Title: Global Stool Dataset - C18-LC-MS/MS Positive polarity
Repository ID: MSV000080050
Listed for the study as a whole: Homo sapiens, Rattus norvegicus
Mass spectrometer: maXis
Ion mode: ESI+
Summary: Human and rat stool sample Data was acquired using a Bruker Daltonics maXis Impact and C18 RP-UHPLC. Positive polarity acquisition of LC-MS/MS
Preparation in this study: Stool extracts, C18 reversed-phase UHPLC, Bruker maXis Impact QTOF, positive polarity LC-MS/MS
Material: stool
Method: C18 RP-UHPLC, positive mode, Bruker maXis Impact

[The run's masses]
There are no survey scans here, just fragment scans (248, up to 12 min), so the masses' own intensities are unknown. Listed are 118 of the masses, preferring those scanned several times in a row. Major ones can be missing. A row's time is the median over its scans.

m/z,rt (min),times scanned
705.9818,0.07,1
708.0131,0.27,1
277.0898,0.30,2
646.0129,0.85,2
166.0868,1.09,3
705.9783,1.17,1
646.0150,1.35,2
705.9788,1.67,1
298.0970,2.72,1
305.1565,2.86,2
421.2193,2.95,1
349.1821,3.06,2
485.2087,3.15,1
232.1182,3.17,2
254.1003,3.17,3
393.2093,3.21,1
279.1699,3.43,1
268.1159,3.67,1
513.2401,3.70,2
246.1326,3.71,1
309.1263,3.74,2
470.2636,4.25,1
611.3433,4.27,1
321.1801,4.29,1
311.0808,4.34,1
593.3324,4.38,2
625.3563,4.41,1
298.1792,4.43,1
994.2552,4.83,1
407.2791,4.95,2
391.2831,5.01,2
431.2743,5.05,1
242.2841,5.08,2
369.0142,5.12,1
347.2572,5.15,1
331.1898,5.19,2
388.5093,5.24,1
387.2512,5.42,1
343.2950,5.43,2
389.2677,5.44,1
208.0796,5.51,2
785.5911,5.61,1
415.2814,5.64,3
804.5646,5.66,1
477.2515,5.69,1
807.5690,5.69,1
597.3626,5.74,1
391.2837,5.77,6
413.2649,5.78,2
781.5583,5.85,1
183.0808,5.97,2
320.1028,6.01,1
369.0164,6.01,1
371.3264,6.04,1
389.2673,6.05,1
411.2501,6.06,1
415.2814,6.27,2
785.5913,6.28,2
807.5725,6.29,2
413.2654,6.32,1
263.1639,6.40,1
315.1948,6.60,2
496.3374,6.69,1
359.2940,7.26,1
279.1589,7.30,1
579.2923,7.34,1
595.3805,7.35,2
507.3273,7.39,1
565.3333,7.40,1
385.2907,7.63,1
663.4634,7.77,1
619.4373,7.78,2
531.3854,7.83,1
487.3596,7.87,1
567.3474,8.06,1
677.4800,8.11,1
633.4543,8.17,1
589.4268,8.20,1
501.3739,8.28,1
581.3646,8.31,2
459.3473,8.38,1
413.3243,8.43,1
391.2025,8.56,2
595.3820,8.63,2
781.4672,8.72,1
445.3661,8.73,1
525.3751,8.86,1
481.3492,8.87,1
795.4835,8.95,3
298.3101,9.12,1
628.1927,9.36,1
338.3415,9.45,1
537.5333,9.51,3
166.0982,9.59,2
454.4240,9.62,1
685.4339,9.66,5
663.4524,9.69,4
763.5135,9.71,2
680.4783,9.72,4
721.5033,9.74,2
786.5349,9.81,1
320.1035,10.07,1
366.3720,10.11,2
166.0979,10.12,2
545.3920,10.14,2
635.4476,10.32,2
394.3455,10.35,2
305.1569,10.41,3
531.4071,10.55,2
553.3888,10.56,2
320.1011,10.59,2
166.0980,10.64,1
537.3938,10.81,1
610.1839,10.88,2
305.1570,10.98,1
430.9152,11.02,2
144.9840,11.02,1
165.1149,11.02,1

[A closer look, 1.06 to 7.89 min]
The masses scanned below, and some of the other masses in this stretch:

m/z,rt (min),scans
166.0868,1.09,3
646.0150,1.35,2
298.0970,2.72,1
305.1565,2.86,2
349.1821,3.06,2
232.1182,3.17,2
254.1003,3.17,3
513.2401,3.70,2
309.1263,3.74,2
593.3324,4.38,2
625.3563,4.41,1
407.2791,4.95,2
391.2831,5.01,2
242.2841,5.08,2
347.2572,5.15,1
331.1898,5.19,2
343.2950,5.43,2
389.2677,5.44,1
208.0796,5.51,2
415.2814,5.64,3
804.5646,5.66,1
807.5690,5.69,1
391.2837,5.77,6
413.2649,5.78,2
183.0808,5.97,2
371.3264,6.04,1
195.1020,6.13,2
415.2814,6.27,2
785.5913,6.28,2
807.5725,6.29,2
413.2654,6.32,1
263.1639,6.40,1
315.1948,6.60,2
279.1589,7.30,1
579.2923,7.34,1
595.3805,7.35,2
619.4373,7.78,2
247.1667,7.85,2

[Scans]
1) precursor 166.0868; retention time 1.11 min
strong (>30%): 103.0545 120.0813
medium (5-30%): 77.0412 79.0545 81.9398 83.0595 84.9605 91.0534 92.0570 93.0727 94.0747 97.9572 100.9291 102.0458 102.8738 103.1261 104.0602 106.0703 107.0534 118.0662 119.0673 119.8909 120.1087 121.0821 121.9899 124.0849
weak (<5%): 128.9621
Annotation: [M+H]+ of C9H11NO2; best candidate, uncertain: Phenylalanine, NC(Cc1ccccc1)C(=O)O. A better scan would help confirm this. Estimated probability 0.62.
Possible structures for C9H11NO2 [M+H]+ (probability):
  62% Phenylalanine, NC(Cc1ccccc1)C(=O)O
  38% not listed
Annotated peaks:
  79.0545 = C6H7+ (C3H5NO2 lost)
  91.0534 = C7H7+ (C2H5NO2 lost)
  103.0545 = C8H7+ (CH5NO2 lost)
  118.0662 = C8H8N+ (CH4O2 lost)
  120.0813 = C8H10N+ (CH2O2 lost)

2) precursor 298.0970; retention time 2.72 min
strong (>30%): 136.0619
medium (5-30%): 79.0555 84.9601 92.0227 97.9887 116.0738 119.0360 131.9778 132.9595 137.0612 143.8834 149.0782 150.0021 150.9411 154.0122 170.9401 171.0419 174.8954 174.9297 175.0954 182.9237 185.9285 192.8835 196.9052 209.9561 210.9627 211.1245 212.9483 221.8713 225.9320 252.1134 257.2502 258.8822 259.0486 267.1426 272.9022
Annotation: Tentative composition C11H16N5O3S+. Estimated probability 0.52.
Annotated peaks:
  79.0555 = C6H7+
  97.9887 = C3NO3+
  119.0360 = C5H3N4+ (C6H13NO3S lost)
  136.0619 = C5H6N5+ (C6H10O3S lost)
  137.0612 = C8H9O2+ (C3H7N5OS lost)
  150.0021 = C7H4NOS+ (C4H12N4O2 lost)

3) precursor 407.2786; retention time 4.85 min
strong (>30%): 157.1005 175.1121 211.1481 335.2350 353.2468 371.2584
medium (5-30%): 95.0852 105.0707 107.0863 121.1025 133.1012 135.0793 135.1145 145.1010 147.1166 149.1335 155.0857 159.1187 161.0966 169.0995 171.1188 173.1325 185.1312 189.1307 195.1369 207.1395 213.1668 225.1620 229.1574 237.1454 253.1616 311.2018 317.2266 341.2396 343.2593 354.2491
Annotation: The ion is C24H39O5+. Estimated probability 1.00. Likely class: Steroids and steroid derivatives.
Annotated peaks:
  95.0852 = C7H11+
  105.0707 = C8H9+
  107.0863 = C8H11+
  121.1025 = C9H13+
  133.1012 = C10H13+
  135.0793 = C9H11O+
  145.1010 = C11H13+
  147.1166 = C11H15+
  149.1335 = C11H17+
  155.0857 = C12H11+
  157.1005 = C12H13+
  161.0966 = C11H13O+
  173.1325 = C13H17+
  175.1121 = C12H15O+
  185.1312 = C14H17+
  195.1369 = C12H19O2+
  207.1395 = C13H19O2+
  211.1481 = C16H19+
  229.1574 = C16H21O+ (C8H18O4 lost)
  311.2018 = C21H27O2+
  317.2266 = C24H29+
  335.2350 = C24H31O+
  353.2468 = C24H33O2+ (3 H2O lost)
  371.2584 = C24H35O3+ (2 H2O lost)

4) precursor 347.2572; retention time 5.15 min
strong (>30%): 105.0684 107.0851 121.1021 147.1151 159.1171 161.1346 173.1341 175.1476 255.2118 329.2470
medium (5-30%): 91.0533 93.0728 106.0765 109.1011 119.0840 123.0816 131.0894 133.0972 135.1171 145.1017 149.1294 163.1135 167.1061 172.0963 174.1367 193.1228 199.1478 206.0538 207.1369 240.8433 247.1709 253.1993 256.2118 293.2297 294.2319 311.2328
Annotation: The ion is C22H35O3+.

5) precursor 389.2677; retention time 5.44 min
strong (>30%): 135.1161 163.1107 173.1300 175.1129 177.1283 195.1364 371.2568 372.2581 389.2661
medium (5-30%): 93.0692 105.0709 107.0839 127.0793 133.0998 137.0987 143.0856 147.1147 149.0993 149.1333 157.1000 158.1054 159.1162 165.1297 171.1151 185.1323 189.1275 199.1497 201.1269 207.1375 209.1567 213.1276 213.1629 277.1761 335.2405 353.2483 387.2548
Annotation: Level 3: related to the [M+H]+ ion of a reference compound, COC(=O)CCC(C)C1CCC2C3CC(=O)C4CC(=O)CCC4(C)C3CCC12C, with -CH2 (-14.0157 Da). So [M+H]+ of C24H36O4. Treat the relationship as a lead only.
Annotated peaks:
  93.0692 = C7H9+
  105.0709 = C8H9+
  135.1161 = C10H15+
  143.0856 = C11H11+
  149.1333 = C11H17+
  157.1000 = C12H13+
  159.1162 = C12H15+
  163.1107 = C11H15O+
  175.1129 = C12H15O+
  177.1283 = C12H17O+
  185.1323 = C14H17+
  189.1275 = C13H17O+
  195.1364 = C12H19O2+ (C12H18O2 lost)
  199.1497 = C15H19+ (C9H18O4 lost)
  201.1269 = C14H17O+ (C10H20O3 lost)
  207.1375 = C13H19O2+ (C11H18O2 lost)
  213.1629 = C16H21+ (C8H16O4 lost)
  353.2483 = C24H33O2+ (2 H2O lost)
  371.2568 = C24H35O3+ (H2O lost)
  389.2661 = C24H37O4+ (precursor)

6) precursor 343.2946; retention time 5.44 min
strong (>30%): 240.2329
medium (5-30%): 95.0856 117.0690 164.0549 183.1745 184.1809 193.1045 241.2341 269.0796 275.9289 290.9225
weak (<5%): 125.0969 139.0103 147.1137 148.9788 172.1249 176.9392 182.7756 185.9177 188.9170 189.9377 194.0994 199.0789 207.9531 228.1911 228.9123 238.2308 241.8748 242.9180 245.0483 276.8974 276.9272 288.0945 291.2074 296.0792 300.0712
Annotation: The ion is C19H39N2O3+. Estimated probability 0.98.
Annotated peaks:
  95.0856 = C7H11+
  117.0690 = C9H9+
  125.0969 = C8H13O+
  147.1137 = C6H15N2O2+ (C13H24O lost)
  183.1745 = C12H23O+ (C7H16N2O2 lost)
  240.2329 = C15H30NO+ (C4H9NO2 lost)

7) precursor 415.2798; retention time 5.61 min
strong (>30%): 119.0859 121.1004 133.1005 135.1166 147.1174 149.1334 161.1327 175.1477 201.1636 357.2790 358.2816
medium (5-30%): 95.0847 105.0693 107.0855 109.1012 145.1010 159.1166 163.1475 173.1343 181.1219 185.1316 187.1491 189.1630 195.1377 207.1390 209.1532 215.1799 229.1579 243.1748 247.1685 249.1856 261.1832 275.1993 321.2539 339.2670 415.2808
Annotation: The ion is C24H40NaO4+. Estimated probability 1.00.
Annotated peaks:
  95.0847 = C7H11+
  105.0693 = C8H9+
  107.0855 = C8H11+
  109.1012 = C8H13+
  119.0859 = C9H11+
  121.1004 = C9H13+
  133.1005 = C10H13+
  135.1166 = C10H15+
  145.1010 = C11H13+
  147.1174 = C11H15+
  149.1334 = C11H17+
  159.1166 = C12H15+
  161.1327 = C12H17+
  163.1475 = C12H19+
  175.1477 = C13H19+
  181.1219 = C11H17O2+
  187.1491 = C14H19+
  195.1377 = C12H19O2+
  201.1636 = C15H21+
  207.1390 = C13H19O2+
  209.1532 = C13H21O2+
  215.1799 = C16H23+
  243.1748 = C17H23O+
  249.1856 = C16H25O2+ (C8H15NaO2 lost)
  415.2808 = C24H40NaO4+ (precursor)

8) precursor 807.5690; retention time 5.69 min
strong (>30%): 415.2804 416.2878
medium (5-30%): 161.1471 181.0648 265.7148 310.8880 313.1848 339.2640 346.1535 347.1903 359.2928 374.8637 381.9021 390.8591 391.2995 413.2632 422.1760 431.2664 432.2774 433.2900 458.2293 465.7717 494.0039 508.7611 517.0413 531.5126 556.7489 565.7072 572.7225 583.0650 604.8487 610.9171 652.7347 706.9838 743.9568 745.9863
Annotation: The ion is C48H80NaO8+. A better scan would help confirm this. Estimated probability 0.95.
Annotated peaks:
  181.0648 = C13H9O+
  313.1848 = C13H29O8+
  339.2640 = C22H36NaO+
  413.2632 = C24H38NaO4+
  415.2804 = C24H40NaO4+
  431.2664 = C22H39O8+

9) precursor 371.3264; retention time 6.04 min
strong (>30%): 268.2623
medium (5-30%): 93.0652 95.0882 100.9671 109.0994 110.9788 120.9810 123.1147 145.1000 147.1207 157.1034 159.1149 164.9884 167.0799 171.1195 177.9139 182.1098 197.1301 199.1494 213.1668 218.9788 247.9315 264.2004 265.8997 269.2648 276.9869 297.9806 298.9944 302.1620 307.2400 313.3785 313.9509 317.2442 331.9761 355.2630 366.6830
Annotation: The ion is C21H43N2O3+. Estimated probability 0.96.
Annotated peaks:
  93.0652 = C2H9N2O2+
  145.1000 = C11H13+
  197.1301 = C10H17N2O2+
  199.1494 = C15H19+
  268.2623 = C17H34NO+ (C4H9NO2 lost)

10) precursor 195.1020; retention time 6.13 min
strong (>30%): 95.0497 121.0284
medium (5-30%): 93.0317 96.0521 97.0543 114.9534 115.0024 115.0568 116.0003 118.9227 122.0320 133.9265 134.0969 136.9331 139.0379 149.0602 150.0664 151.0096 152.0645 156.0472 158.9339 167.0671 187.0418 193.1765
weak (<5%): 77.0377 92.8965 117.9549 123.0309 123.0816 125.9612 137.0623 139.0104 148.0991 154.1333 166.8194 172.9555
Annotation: Ion C11H15O3+, likely [M+H]+ of C11H14O3; structure open. Estimated probability 0.90.
Possible structures for C11H14O3 [M+H]+ (probability):
  28% Butyl paraben, CCCCOC(=O)c1ccc(O)cc1
  5% Isobutyl 4-hydroxybenzoate, CC(C)COC(=O)c1ccc(O)cc1
  3% butyl 6-oxocyclohexa-1,3-diene-1-carboxylate, CCCCOC(=O)C1=CC=CCC1=O
  64% not listed
Annotated peaks:
  77.0377 = C6H5+ (C5H10O3 lost)
  95.0497 = C6H7O+ (C5H8O2 lost)
  121.0284 = C7H5O2+ (C4H10O lost)
  123.0816 = C8H11O+ (C3H4O2 lost)
  139.0379 = C7H7O3+ (C4H8 lost)
  149.0602 = C9H9O2+ (C2H6O lost)

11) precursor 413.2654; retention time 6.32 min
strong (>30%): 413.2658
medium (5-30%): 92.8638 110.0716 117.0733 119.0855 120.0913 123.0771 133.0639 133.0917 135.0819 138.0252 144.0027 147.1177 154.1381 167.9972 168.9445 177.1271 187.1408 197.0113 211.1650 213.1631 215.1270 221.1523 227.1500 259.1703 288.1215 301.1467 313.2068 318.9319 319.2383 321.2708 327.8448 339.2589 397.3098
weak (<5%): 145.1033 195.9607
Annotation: Tentative composition C24H38NaO4+.

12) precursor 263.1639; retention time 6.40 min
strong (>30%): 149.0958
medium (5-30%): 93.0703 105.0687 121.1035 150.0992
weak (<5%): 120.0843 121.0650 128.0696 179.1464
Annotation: Ion C16H23O3+, likely [M+H]+ of C16H22O3; structure open. Estimated probability 0.72.
Annotated peaks:
  93.0703 = C7H9+ (C9H14O3 lost)
  105.0687 = C8H9+ (C8H14O3 lost)
  121.0650 = C8H9O+ (C8H14O2 lost)
  149.0958 = C10H13O+ (C6H10O2 lost)

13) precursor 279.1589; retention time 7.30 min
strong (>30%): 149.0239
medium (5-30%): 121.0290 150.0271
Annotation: Tentatively Dibutyl phthalate, CCCCOC(=O)c1ccccc1C(=O)OCCCC or a related isomer (C16H22O4, [M+H]+). Estimated probability 0.52.
Annotated peaks:
  121.0290 = C7H5O2+ (C9H18O2 lost)
  149.0239 = C8H5O3+ (C8H18O lost)

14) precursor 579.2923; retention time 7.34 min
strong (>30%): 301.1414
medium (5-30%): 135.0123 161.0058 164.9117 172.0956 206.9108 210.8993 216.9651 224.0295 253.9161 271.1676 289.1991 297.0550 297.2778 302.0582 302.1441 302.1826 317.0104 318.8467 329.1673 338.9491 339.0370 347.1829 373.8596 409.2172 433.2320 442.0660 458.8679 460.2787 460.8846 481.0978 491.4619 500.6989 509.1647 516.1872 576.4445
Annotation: Comes out with scan 13, and together they fit one molecule, C16H22O4, as [M+H]+ there and [2M+Na]+ here. The ion is then C32H44NaO8+.
Annotated peaks:
  161.0058 = C3H6NaO6+
  289.1991 = C15H29O5+
  297.2778 = C19H37O2+
  433.2320 = C26H34NaO4+ (C6H10O4 lost)

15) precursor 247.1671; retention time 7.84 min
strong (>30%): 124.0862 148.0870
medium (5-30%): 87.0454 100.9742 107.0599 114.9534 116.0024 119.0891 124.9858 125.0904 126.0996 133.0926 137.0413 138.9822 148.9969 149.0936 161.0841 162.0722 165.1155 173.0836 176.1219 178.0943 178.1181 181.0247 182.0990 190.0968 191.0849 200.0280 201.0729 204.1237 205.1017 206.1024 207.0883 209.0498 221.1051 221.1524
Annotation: Tentative composition C12H19N6+. A better scan would help confirm this. Estimated probability 0.83.
Annotated peaks:
  107.0599 = C6H7N2+ (C6H12N4 lost)
  124.0862 = C6H10N3+ (C6H9N3 lost)
  148.0870 = C8H10N3+ (C4H9N3 lost)
  173.0836 = C9H9N4+ (C3H10N2 lost)
  204.1237 = C10H14N5+ (C2H5N lost)
  221.1524 = C10H17N6+ (C2H2 lost)

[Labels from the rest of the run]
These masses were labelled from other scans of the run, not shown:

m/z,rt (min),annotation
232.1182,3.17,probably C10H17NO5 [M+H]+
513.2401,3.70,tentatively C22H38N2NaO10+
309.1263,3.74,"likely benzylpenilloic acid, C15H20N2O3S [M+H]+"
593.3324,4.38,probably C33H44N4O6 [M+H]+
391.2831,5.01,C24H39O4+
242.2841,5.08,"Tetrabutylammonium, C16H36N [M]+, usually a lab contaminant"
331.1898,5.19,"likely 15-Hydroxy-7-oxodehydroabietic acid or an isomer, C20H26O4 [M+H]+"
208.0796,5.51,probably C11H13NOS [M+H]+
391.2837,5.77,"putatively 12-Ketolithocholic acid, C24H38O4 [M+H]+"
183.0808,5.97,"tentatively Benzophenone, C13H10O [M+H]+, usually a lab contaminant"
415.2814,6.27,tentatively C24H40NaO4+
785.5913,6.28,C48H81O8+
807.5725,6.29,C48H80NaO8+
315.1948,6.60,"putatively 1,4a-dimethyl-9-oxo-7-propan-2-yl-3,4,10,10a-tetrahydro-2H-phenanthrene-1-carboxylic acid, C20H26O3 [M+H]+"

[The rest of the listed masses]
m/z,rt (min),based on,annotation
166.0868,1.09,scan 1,"tentatively Phenylalanine, C9H11NO2 [M+H]+"
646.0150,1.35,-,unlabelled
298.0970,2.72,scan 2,tentatively C11H16N5O3S+
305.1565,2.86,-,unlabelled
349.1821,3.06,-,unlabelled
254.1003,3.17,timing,probably [M+Na]+ of the molecule that gives 232.1182 (C10H17NO5)
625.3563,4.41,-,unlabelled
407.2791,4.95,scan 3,C24H39O5+
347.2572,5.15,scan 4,probably C22H35O3+
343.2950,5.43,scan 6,C19H39N2O3+
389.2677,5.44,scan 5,probably C24H36O4 [M+H]+
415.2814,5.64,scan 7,C24H40NaO4+
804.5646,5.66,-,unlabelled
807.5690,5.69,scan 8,probably C48H80NaO8+
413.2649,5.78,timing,probably [M+Na]+ of the molecule that gives 391.2837 (putatively 12-Ketolithocholic acid)
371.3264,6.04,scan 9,C21H43N2O3+
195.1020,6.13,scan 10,probably C11H14O3 [M+H]+
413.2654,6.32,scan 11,tentatively C24H38NaO4+
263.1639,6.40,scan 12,probably C16H22O3 [M+H]+
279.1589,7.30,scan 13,"tentatively Dibutyl phthalate or an isomer, C16H22O4 [M+H]+, usually a lab contaminant"
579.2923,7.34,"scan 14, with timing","probably [2M+Na]+ of the molecule that gives 279.1589 (tentatively Dibutyl phthalate or an isomer), usually a lab contaminant"
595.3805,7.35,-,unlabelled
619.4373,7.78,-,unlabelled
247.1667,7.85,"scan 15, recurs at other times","tentatively C12H19N6+ (perhaps background, or a peak's tail)"

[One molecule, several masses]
- At 3.17 min, 2 masses probably come from one molecule, C10H17NO5: 232.1182 [M+H]+ and 254.1003 [M+Na]+.
- At 5.77 min, 2 masses probably come from one molecule, putatively 12-Ketolithocholic acid (C24H38O4): 391.2837 [M+H]+ and 413.2649 [M+Na]+.
- At 7.30 min, 2 masses probably come from one molecule, tentatively Dibutyl phthalate or an isomer (C16H22O4), usually a lab contaminant: 279.1589 [M+H]+ and 579.2923 [2M+Na]+.